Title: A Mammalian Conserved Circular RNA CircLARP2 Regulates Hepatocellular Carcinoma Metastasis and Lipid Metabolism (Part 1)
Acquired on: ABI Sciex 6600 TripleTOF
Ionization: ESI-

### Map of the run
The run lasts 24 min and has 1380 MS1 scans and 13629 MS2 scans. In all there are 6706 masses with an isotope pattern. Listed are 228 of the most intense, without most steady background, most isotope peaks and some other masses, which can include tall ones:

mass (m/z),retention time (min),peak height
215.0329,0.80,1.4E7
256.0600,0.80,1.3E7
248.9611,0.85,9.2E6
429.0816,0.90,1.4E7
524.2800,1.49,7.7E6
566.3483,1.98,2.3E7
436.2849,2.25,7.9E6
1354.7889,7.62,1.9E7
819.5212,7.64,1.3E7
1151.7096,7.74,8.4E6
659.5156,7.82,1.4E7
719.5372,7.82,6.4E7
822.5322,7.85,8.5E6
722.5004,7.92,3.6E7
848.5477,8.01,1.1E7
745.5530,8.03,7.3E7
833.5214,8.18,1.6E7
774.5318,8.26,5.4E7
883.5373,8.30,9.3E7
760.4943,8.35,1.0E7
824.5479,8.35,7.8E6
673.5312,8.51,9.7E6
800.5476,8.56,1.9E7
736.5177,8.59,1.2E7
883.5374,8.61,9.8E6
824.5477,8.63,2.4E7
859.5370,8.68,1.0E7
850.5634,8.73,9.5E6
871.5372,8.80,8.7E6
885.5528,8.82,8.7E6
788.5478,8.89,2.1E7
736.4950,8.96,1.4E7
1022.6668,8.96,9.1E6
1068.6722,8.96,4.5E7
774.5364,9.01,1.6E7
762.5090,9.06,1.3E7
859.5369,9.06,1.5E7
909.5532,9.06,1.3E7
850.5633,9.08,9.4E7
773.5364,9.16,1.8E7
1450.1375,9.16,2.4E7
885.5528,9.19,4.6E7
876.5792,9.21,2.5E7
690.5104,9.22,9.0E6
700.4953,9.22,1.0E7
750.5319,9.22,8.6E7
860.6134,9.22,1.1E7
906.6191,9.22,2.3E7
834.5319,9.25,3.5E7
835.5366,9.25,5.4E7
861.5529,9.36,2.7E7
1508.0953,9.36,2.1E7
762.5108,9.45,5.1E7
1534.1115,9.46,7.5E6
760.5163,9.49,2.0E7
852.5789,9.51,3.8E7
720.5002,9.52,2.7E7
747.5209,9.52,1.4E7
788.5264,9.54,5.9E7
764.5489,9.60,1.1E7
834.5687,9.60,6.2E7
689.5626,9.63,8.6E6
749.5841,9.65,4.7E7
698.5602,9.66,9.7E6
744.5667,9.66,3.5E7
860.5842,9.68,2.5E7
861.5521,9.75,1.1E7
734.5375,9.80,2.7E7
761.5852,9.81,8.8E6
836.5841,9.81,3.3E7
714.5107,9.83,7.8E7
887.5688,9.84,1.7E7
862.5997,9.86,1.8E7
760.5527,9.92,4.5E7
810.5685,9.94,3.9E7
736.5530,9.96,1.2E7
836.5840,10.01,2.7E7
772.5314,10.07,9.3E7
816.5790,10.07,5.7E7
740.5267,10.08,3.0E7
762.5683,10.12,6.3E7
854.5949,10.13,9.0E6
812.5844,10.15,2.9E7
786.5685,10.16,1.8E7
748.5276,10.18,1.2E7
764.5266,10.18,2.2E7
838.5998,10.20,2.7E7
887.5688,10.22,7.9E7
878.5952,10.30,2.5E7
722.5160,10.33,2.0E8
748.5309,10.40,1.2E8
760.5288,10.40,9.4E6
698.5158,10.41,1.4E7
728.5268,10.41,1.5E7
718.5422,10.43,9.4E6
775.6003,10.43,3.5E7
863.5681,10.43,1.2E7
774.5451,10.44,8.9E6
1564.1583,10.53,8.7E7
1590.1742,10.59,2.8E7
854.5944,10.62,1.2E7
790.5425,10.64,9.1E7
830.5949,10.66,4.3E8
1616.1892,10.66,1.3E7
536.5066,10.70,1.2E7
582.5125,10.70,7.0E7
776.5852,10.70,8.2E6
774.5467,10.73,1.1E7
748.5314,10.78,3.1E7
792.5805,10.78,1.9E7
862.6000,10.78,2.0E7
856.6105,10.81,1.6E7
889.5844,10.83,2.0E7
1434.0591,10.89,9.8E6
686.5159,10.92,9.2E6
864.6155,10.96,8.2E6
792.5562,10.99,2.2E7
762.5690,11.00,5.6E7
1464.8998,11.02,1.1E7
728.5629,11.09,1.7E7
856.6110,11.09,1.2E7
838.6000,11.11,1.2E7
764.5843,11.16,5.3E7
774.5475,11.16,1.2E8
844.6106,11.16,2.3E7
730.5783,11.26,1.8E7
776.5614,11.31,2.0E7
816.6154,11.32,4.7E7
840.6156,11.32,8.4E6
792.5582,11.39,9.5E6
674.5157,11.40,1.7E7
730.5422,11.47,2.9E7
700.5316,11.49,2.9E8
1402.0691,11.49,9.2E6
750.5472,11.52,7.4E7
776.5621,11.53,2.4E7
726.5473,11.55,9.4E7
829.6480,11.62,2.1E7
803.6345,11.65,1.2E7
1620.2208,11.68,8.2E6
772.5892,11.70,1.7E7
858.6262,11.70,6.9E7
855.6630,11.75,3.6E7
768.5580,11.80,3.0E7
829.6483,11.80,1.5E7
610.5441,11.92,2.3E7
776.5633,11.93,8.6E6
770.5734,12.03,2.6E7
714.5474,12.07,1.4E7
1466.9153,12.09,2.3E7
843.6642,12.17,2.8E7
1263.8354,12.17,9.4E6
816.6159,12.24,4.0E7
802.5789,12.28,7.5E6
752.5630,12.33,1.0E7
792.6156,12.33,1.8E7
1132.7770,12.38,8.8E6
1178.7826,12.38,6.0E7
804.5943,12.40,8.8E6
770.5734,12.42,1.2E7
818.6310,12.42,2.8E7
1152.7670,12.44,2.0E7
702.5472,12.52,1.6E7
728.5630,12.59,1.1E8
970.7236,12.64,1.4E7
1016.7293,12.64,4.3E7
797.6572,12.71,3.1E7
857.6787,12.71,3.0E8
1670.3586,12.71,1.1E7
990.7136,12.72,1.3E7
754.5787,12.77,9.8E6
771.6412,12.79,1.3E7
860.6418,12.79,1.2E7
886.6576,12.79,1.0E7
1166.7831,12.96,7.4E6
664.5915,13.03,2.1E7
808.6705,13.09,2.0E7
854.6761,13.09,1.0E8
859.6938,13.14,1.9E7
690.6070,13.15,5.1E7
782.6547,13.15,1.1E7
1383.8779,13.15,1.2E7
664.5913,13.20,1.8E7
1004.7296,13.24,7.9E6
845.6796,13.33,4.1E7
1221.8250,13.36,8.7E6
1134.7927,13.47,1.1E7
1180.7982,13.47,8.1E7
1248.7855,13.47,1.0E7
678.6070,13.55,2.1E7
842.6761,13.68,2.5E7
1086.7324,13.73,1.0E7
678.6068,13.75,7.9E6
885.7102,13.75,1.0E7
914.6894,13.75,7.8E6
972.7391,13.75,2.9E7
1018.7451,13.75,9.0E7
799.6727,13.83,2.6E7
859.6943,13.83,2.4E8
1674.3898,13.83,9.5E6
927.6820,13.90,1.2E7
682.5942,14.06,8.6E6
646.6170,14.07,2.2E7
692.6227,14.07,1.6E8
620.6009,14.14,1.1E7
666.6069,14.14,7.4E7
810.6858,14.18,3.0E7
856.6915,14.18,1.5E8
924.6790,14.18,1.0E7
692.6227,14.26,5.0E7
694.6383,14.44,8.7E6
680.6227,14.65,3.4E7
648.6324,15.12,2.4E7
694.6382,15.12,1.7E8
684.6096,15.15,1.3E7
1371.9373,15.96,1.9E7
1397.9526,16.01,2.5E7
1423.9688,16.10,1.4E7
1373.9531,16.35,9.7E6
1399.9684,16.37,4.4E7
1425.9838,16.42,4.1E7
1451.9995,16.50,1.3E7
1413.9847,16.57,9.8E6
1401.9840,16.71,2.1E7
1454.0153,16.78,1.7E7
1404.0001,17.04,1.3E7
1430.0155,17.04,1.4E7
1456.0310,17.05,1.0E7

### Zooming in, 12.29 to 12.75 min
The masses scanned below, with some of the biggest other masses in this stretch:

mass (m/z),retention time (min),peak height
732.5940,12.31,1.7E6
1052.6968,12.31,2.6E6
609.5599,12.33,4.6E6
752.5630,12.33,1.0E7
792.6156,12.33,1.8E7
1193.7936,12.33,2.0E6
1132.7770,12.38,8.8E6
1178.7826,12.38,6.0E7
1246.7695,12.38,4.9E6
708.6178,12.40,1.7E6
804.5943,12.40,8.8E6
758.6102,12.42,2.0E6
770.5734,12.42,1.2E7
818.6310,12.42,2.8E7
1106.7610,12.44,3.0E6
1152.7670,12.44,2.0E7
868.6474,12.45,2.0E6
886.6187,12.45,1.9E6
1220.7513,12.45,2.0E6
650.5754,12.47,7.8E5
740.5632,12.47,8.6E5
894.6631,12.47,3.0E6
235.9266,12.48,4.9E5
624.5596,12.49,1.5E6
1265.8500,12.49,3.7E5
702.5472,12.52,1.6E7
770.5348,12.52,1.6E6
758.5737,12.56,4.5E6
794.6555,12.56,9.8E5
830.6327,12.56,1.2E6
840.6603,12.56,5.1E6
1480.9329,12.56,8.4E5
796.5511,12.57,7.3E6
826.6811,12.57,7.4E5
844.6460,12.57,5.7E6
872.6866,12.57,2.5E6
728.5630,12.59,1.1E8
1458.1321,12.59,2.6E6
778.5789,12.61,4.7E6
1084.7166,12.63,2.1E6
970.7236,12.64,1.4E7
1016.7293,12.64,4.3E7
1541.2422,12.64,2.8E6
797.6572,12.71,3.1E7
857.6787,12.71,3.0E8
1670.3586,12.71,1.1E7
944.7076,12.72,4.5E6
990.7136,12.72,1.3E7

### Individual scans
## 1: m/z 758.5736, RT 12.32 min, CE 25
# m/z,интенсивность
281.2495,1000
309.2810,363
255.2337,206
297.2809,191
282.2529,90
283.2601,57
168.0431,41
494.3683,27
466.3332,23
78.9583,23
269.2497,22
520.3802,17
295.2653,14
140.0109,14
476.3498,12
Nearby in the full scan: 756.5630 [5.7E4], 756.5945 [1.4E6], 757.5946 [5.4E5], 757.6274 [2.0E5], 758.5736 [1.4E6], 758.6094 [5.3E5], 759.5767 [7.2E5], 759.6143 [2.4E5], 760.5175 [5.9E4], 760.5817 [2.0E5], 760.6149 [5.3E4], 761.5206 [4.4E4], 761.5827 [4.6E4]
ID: Fragments are those of a phosphatidylethanolamine. Mass fits PE 18:1_19:0, C42H82NO8P, as [M-H]-. Double-bond positions are not determined.
Peaks: 168.0431: C4H11NO4P-; 255.2337: C16H31O2-; 281.2495: C18H33O2-; 297.2809: C19H37O2-; 309.2810: C20H37O2-

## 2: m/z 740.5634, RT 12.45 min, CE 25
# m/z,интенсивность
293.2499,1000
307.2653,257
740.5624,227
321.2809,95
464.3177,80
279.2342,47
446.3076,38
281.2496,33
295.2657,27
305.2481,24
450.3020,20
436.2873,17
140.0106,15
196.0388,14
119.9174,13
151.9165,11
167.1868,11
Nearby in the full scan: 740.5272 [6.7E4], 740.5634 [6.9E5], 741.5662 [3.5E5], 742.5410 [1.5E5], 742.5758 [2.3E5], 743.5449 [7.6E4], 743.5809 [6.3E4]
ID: Likely formula C42H80NO7P ([M-H]-, ion C42H79NO7P-). Confidence 0.98.
Peaks: 279.2342: C18H31O2-; 293.2499: C19H33O2-; 307.2653: C20H35O2-; 321.2809: C21H37O2-; 740.5624: precursor

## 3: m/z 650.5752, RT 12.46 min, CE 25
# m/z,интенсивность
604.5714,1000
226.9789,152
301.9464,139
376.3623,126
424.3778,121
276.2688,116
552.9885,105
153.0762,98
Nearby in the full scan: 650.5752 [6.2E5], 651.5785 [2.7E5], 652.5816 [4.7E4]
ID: Composition C40H76NO5-; not identified further.

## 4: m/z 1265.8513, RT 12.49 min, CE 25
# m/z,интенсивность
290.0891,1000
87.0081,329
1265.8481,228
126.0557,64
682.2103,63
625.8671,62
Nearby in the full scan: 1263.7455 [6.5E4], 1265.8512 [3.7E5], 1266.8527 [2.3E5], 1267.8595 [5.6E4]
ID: Likely formula C65H122N2O21 ([M-H]-, ion C65H121N2O21-). Confidence 0.72.
Ranked candidates for C65H122N2O21 [M-H]-: 0.16 GM3 d18:0/24:0, CCCCCCCCCCCCCCCCCCCCCCCC(=O)NC(COC1OC(CO)C(OC2OC(CO)C(O)C(OC3(C(=O)O)CC(O)C(NC(C)=O)C(C(O)C(O)CO)O3)C2O)C(O)C1O)C(O)CCCCCCCCCCCCCCC; 0.15 GM3 d20:0/22:0, CCCCCCCCCCCCCCCCCCCCCC(=O)NC(COC1OC(CO)C(OC2OC(CO)C(O)C(OC3(C(=O)O)CC(O)C(NC(C)=O)C(C(O)C(O)CO)O3)C2O)C(O)C1O)C(O)CCCCCCCCCCCCCCCCC; 0.69 other
Peaks: 87.0081: C3H3O3-; 126.0557: C6H8NO2-; 290.0891: C11H16NO8-; 1265.8481: precursor

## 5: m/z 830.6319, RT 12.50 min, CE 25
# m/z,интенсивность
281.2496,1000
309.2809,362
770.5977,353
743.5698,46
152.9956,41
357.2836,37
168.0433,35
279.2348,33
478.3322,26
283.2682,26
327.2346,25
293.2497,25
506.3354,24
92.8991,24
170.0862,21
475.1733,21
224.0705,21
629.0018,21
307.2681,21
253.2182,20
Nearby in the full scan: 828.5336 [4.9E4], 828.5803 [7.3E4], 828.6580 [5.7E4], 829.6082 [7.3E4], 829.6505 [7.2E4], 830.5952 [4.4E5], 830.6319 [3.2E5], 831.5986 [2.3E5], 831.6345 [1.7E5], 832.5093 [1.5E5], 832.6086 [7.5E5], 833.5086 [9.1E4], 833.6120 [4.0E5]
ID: Ion formula probably C46H89NO9P-. Confidence 0.87. Likely class: Glycerophospholipids. This ion alone may not settle the call. The spectrum may be mixed.
Peaks: 152.9956: C3H6O5P-; 281.2496: C18H33O2-; 309.2809: C20H37O2-

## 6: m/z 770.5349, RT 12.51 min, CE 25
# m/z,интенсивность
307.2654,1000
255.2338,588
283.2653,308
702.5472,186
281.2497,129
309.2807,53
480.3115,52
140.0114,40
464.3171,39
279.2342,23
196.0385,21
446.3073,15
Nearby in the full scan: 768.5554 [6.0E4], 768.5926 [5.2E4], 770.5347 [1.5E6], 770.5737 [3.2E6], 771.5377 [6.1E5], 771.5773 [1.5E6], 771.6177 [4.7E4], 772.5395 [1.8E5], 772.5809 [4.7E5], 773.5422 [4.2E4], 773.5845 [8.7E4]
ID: Likely the lipid PE O-34:1 (C39H78NO7P, [M-H+HCOONa]-). This ion alone may not settle the call. Confidence 0.89. The spectrum may be mixed.
Peaks: 255.2338: C16H31O2-; 281.2497: C18H33O2-; 283.2653: C18H35O2-; 307.2654: C20H35O2-; 309.2807: C20H37O2-; 480.3115: C23H47NO7P-; 702.5472: C39H77NO7P- (loss of CHNaO2)

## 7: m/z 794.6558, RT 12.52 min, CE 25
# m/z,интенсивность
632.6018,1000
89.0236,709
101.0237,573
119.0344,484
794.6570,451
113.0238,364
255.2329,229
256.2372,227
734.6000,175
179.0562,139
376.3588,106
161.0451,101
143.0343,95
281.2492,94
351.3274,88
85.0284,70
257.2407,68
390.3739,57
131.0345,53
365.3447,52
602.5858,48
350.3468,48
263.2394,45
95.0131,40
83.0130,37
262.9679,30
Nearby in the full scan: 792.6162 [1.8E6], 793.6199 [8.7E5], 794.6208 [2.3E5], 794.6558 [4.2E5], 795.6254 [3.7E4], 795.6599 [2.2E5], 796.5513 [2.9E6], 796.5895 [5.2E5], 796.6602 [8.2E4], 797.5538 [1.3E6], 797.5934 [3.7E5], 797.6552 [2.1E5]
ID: [M-H]- of HexCer 41:2;O2, C47H89NO8. Confidence 0.97.
Peaks: 119.0344: C4H7O4-; 131.0345: C5H7O4-; 161.0451: C6H9O5-; 179.0562: C6H11O6-; 255.2329: C16H31O2-; 263.2394: C18H31O-; 281.2492: C18H33O2-; 351.3274: C23H43O2-; 365.3447: C24H45O2-; 376.3588: C25H46NO-; 632.6018: C41H78NO3-; 794.6570: precursor

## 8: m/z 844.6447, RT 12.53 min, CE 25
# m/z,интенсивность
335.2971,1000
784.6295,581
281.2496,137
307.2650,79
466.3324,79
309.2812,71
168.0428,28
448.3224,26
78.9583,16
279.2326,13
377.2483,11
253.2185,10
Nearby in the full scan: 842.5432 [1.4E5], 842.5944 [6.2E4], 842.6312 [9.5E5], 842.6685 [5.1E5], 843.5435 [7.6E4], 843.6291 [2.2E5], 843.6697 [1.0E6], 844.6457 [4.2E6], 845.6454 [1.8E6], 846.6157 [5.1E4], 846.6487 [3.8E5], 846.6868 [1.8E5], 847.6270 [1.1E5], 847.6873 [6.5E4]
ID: Tentatively the lipid PC O-38:2 (C46H90NO7P, [M+HCOO]-). Confidence 0.62.
Peaks: 281.2496: C18H33O2-; 307.2650: C20H35O2-; 309.2812: C20H37O2-; 335.2971: C22H39O2-; 466.3324: C23H49NO6P-

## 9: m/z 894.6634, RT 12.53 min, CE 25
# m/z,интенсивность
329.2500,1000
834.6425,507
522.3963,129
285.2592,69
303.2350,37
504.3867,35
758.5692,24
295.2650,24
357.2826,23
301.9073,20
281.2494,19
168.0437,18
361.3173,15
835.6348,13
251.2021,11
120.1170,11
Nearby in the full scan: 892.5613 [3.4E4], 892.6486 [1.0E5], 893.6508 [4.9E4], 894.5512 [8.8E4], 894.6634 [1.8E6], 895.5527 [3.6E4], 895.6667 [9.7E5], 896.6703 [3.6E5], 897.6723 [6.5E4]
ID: Tentatively the lipid PC O-42:5 (C50H92NO7P, [M+HCOO]-). Confidence 0.69.
Peaks: 285.2592: C21H33-; 329.2500: C22H33O2-; 834.6425: C49H89NO7P- (loss of C2H4O2)

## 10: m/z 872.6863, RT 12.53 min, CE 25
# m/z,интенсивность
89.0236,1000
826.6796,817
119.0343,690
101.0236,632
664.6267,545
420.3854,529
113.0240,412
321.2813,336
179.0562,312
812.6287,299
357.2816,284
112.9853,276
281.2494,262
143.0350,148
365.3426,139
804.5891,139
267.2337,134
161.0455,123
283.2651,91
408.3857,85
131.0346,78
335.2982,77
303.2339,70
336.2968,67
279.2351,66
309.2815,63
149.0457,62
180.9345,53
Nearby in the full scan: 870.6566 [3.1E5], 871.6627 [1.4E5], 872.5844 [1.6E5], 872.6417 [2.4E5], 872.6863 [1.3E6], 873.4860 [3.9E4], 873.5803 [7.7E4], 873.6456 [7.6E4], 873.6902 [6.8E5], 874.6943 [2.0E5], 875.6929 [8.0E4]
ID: Composition C49H94NO11-; not identified further. Confidence 0.91.
Peaks: 113.0240: C5H5O3-; 131.0346: C5H7O4-; 143.0350: C6H7O4-; 149.0457: C5H9O5-; 161.0455: C6H9O5-; 179.0562: C6H11O6-; 267.2337: C17H31O2-; 281.2494: C18H33O2-; 283.2651: C18H35O2-; 303.2339: C20H31O2-; 309.2815: C20H37O2-; 321.2813: C21H37O2-; 357.2816: C24H37O2-; 365.3426: C24H45O2-; 408.3857: C26H50NO2-; 420.3854: C27H50NO2-; 664.6267: C42H82NO4-; 812.6287: C46H86NO10- (loss of C3H8O); 826.6796: C48H92NO9- (loss of CH2O2)

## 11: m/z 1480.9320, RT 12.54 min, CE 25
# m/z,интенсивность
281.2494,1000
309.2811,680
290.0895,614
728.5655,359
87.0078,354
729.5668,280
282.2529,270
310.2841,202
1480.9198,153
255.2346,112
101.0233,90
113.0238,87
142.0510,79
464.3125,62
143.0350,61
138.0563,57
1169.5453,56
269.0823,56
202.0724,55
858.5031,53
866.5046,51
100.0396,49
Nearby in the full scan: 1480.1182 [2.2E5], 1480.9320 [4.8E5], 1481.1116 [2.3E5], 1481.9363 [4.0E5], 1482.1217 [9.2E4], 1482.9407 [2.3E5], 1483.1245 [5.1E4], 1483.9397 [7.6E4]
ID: No confident formula. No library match.

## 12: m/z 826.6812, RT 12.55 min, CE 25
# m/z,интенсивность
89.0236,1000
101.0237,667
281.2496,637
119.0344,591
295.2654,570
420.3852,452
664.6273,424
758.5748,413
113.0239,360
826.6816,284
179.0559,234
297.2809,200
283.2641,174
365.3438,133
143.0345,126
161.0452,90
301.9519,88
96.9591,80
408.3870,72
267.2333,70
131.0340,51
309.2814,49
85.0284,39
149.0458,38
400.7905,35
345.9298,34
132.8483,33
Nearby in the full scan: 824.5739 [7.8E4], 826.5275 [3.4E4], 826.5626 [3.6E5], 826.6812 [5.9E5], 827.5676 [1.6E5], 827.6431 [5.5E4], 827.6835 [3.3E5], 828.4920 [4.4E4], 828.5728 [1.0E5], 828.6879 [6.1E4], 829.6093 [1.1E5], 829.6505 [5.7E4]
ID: Comes out with scan 10, whose fragments include this mass, so it may be a piece broken off in the ion source. Without that clue: Composition C48H92NO9-; not identified further. Confidence 0.92.
Peaks: 113.0239: C5H5O3-; 119.0344: C4H7O4-; 143.0345: C6H7O4-; 161.0452: C6H9O5-; 179.0559: C6H11O6-; 267.2333: C17H31O2-; 281.2496: C18H33O2-; 295.2654: C19H35O2-; 297.2809: C19H37O2-; 309.2814: C20H37O2-; 365.3438: C24H45O2-; 408.3870: C26H50NO2-; 420.3852: C27H50NO2-; 664.6273: C42H82NO4-; 826.6816: precursor

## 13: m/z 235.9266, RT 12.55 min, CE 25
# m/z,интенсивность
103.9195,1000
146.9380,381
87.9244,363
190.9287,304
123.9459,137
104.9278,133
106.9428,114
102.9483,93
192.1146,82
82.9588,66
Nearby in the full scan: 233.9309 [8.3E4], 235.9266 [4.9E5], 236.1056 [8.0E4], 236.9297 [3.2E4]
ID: Likely inorganic or metal-containing ion. Confidence 0.80.

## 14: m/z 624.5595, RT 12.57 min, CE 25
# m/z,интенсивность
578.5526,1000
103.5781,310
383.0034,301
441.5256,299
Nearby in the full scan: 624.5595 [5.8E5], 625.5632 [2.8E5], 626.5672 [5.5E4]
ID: Composition C38H74NO5-; not identified further. Confidence 0.96. Likely class: Sphingolipids.
Peaks: 578.5526: C37H72NO3- (loss of CH2O2)

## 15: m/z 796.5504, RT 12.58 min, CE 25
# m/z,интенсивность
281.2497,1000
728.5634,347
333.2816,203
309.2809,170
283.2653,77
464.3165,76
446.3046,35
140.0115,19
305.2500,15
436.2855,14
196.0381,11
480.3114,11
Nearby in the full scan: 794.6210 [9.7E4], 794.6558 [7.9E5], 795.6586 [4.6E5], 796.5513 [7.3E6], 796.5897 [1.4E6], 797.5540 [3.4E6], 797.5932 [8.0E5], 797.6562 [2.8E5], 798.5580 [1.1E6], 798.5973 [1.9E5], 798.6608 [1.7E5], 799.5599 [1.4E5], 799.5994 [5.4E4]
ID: Likely the lipid PE O-36:2 (C41H80NO7P, [M-H+HCOONa]-). This ion alone may not settle the call. Confidence 0.90.
Peaks: 281.2497: C18H33O2-; 283.2653: C18H35O2-; 309.2809: C20H37O2-; 333.2816: C22H37O2-; 464.3165: C23H47NO6P-; 728.5634: C41H79NO7P- (loss of CHNaO2)

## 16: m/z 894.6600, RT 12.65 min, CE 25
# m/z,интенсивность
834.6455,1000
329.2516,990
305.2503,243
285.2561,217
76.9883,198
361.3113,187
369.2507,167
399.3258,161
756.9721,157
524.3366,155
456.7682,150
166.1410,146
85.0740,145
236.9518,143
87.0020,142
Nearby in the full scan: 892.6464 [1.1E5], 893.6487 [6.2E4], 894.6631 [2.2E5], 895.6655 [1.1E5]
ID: Composition C51H93NO9P-; not identified further. This scan alone may not settle the call.

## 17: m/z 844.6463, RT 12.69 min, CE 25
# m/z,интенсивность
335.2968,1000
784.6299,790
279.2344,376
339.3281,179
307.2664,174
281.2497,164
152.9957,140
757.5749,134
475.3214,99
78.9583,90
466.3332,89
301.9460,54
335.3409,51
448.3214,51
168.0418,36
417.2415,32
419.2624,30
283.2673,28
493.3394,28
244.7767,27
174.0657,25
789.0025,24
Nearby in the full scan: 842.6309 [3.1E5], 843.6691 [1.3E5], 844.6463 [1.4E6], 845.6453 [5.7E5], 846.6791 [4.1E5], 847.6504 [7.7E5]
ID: Tentatively the lipid PC O-38:2 (C46H90NO7P, [M+HCOO]-). Confidence 0.60.
Peaks: 152.9957: C3H6O5P-; 279.2344: C18H31O2-; 281.2497: C18H33O2-; 335.2968: C22H39O2-; 339.3281: C22H43O2-; 448.3214: C23H47NO5P-; 466.3332: C23H49NO6P-; 475.3214: C25H48O6P-

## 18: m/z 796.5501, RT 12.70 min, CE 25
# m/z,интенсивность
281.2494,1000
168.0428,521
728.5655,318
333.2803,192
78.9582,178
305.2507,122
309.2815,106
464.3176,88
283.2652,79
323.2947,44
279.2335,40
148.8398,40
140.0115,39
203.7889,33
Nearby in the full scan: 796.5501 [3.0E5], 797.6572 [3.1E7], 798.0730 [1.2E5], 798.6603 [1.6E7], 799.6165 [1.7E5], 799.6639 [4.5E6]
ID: Likely the lipid PE O-36:2 (C41H80NO7P, [M-H+HCOONa]-). This ion alone may not settle the call. Confidence 0.90.
Peaks: 279.2335: C18H31O2-; 281.2494: C18H33O2-; 283.2652: C18H35O2-; 309.2815: C20H37O2-; 323.2947: C19H40NaO2-; 333.2803: C22H37O2-; 464.3176: C23H47NO6P-

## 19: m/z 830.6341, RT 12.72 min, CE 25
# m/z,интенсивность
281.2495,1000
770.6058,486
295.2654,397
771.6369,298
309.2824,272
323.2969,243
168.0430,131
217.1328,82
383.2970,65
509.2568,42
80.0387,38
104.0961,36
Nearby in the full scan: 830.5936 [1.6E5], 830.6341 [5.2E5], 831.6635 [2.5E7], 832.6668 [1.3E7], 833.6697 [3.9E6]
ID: This mass peaks at the same time as that of scan 7, and together they fit one molecule, C47H89NO8, as [M-H]- there and [M+Cl]- here. Going by this scan only: Likely the lipid PE O-40:2 (C45H88NO7P, [M+HCOO]-). This ion alone may not settle the call. Confidence 0.73.
Peaks: 168.0430: C4H11NO4P-; 281.2495: C18H33O2-; 295.2654: C19H35O2-; 323.2969: C21H39O2-; 383.2970: C26H39O2-

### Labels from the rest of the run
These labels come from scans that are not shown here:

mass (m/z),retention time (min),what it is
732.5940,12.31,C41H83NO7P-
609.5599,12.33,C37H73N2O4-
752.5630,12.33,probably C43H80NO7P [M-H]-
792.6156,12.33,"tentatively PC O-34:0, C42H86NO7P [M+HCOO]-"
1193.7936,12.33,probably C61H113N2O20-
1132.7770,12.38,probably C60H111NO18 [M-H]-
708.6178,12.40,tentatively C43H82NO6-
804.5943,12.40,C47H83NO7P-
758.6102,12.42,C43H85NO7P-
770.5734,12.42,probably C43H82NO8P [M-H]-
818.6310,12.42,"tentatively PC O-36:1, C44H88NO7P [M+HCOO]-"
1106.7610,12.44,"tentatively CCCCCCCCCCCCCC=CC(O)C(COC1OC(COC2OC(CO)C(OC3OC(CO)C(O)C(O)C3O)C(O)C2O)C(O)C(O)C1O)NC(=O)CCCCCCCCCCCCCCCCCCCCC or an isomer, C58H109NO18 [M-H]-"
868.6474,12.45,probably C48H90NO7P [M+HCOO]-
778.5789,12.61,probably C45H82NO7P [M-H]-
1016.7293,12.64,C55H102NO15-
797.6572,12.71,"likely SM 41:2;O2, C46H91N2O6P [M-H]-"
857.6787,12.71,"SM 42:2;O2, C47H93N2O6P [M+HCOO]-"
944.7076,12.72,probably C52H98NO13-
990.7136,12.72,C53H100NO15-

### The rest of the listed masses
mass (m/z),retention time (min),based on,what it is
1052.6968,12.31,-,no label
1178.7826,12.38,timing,probably [M+HCOO]- of the molecule that gives 1132.7770 (C60H111NO18)
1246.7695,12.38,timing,probably [M+CF3COO]- of the molecule that gives 1132.7770 (C60H111NO18)
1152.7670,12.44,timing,probably [M+HCOO]- of the molecule that gives 1106.7610 (C58H109NO18)
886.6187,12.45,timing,probably [M+HCOO+HCOONa]- of the molecule that gives 818.6310 (tentatively PC O-36:1)
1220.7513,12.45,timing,probably [M+CF3COO]- of the molecule that gives 1106.7610 (C58H109NO18)
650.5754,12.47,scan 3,probably C40H76NO5-
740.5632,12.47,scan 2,probably C42H80NO7P [M-H]-
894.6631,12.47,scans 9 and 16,"tentatively PC O-42:5, C50H92NO7P [M+HCOO]-"
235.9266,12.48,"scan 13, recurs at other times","probably an inorganic or metal-containing ion (perhaps background, or a peak's tail)"
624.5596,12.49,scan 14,C38H74NO5-
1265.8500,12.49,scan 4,probably C65H122N2O21 [M-H]-
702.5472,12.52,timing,probably [M-H]- of the molecule that gives 770.5348 (likely PE O-34:1)
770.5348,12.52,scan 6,"likely PE O-34:1, C39H78NO7P [M-H+HCOONa]- (the spectrum may be mixed)"
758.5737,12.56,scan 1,"PE 18:1_19:0, C42H82NO8P [M-H]-"
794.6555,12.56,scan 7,"HexCer 41:2;O2, C47H89NO8 [M-H]-"
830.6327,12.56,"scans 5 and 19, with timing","likely PE O-40:2, C45H88NO7P [M+HCOO]-, though it may just be [M+Cl]- of the molecule that gives 794.6555 (HexCer 41:2;O2)"
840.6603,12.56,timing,probably [M+HCOO]- of the molecule that gives 794.6555 (HexCer 41:2;O2)
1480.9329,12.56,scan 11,no label
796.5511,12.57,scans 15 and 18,"likely PE O-36:2, C41H80NO7P [M-H+HCOONa]-"
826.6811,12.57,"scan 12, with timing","C48H92NO9-, probably an in-source fragment of the molecule that gives 872.6866 (C49H94NO11-)"
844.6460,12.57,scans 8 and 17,"tentatively PC O-38:2, C46H90NO7P [M+HCOO]-"
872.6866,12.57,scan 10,C49H94NO11-
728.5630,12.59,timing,probably [M-H]- of the molecule that gives 796.5511 (likely PE O-36:2)
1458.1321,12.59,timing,probably [2M-H]- of the molecule that gives 796.5511 (likely PE O-36:2)
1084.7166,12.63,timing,probably [M+HCOO+HCOONa]- of the molecule that gives 1016.7293 (C54H101NO13)
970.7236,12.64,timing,probably [M-H]- of the molecule that gives 1016.7293 (C54H101NO13)
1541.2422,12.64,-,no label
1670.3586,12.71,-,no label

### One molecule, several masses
- At 12.38 min, 3 masses probably come from one molecule, C60H111NO18: 1132.7770 [M-H]-, 1178.7826 [M+HCOO]- and 1246.7695 [M+CF3COO]-.
- At 12.42 min, 2 masses probably come from one molecule, tentatively PC O-36:1 (C44H88NO7P): 818.6310 [M+HCOO]- and 886.6187 [M+HCOO+HCOONa]-.
- At 12.44 min, 3 masses probably come from one molecule, tentatively CCCCCCCCCCCCCC=CC(O)C(COC1OC(COC2OC(CO)C(OC3OC(CO)C(O)C(O)C3O)C(O)C2O)C(O)C(O)C1O)NC(=O)CCCCCCCCCCCCCCCCCCCCC or an isomer (C58H109NO18): 1106.7610 [M-H]-, 1152.7670 [M+HCOO]- and 1220.7513 [M+CF3COO]-.
- At 12.52 min, 2 masses probably come from one molecule, likely PE O-34:1 (C39H78NO7P): 770.5348 [M-H+HCOONa]- and 702.5472 [M-H]-.
- At 12.56 min, 2 masses probably come from one molecule, HexCer 41:2;O2 (C47H89NO8): 794.6555 [M-H]- and 840.6603 [M+HCOO]-.
- At 12.57 min, 3 masses probably come from one molecule, likely PE O-36:2 (C41H80NO7P): 796.5511 [M-H+HCOONa]-, 728.5630 [M-H]- and 1458.1321 [2M-H]-.
- At 12.64 min, 3 masses probably come from one molecule, C54H101NO13: 1016.7293 [M+HCOO]-, 970.7236 [M-H]- and 1084.7166 [M+HCOO+HCOONa]-.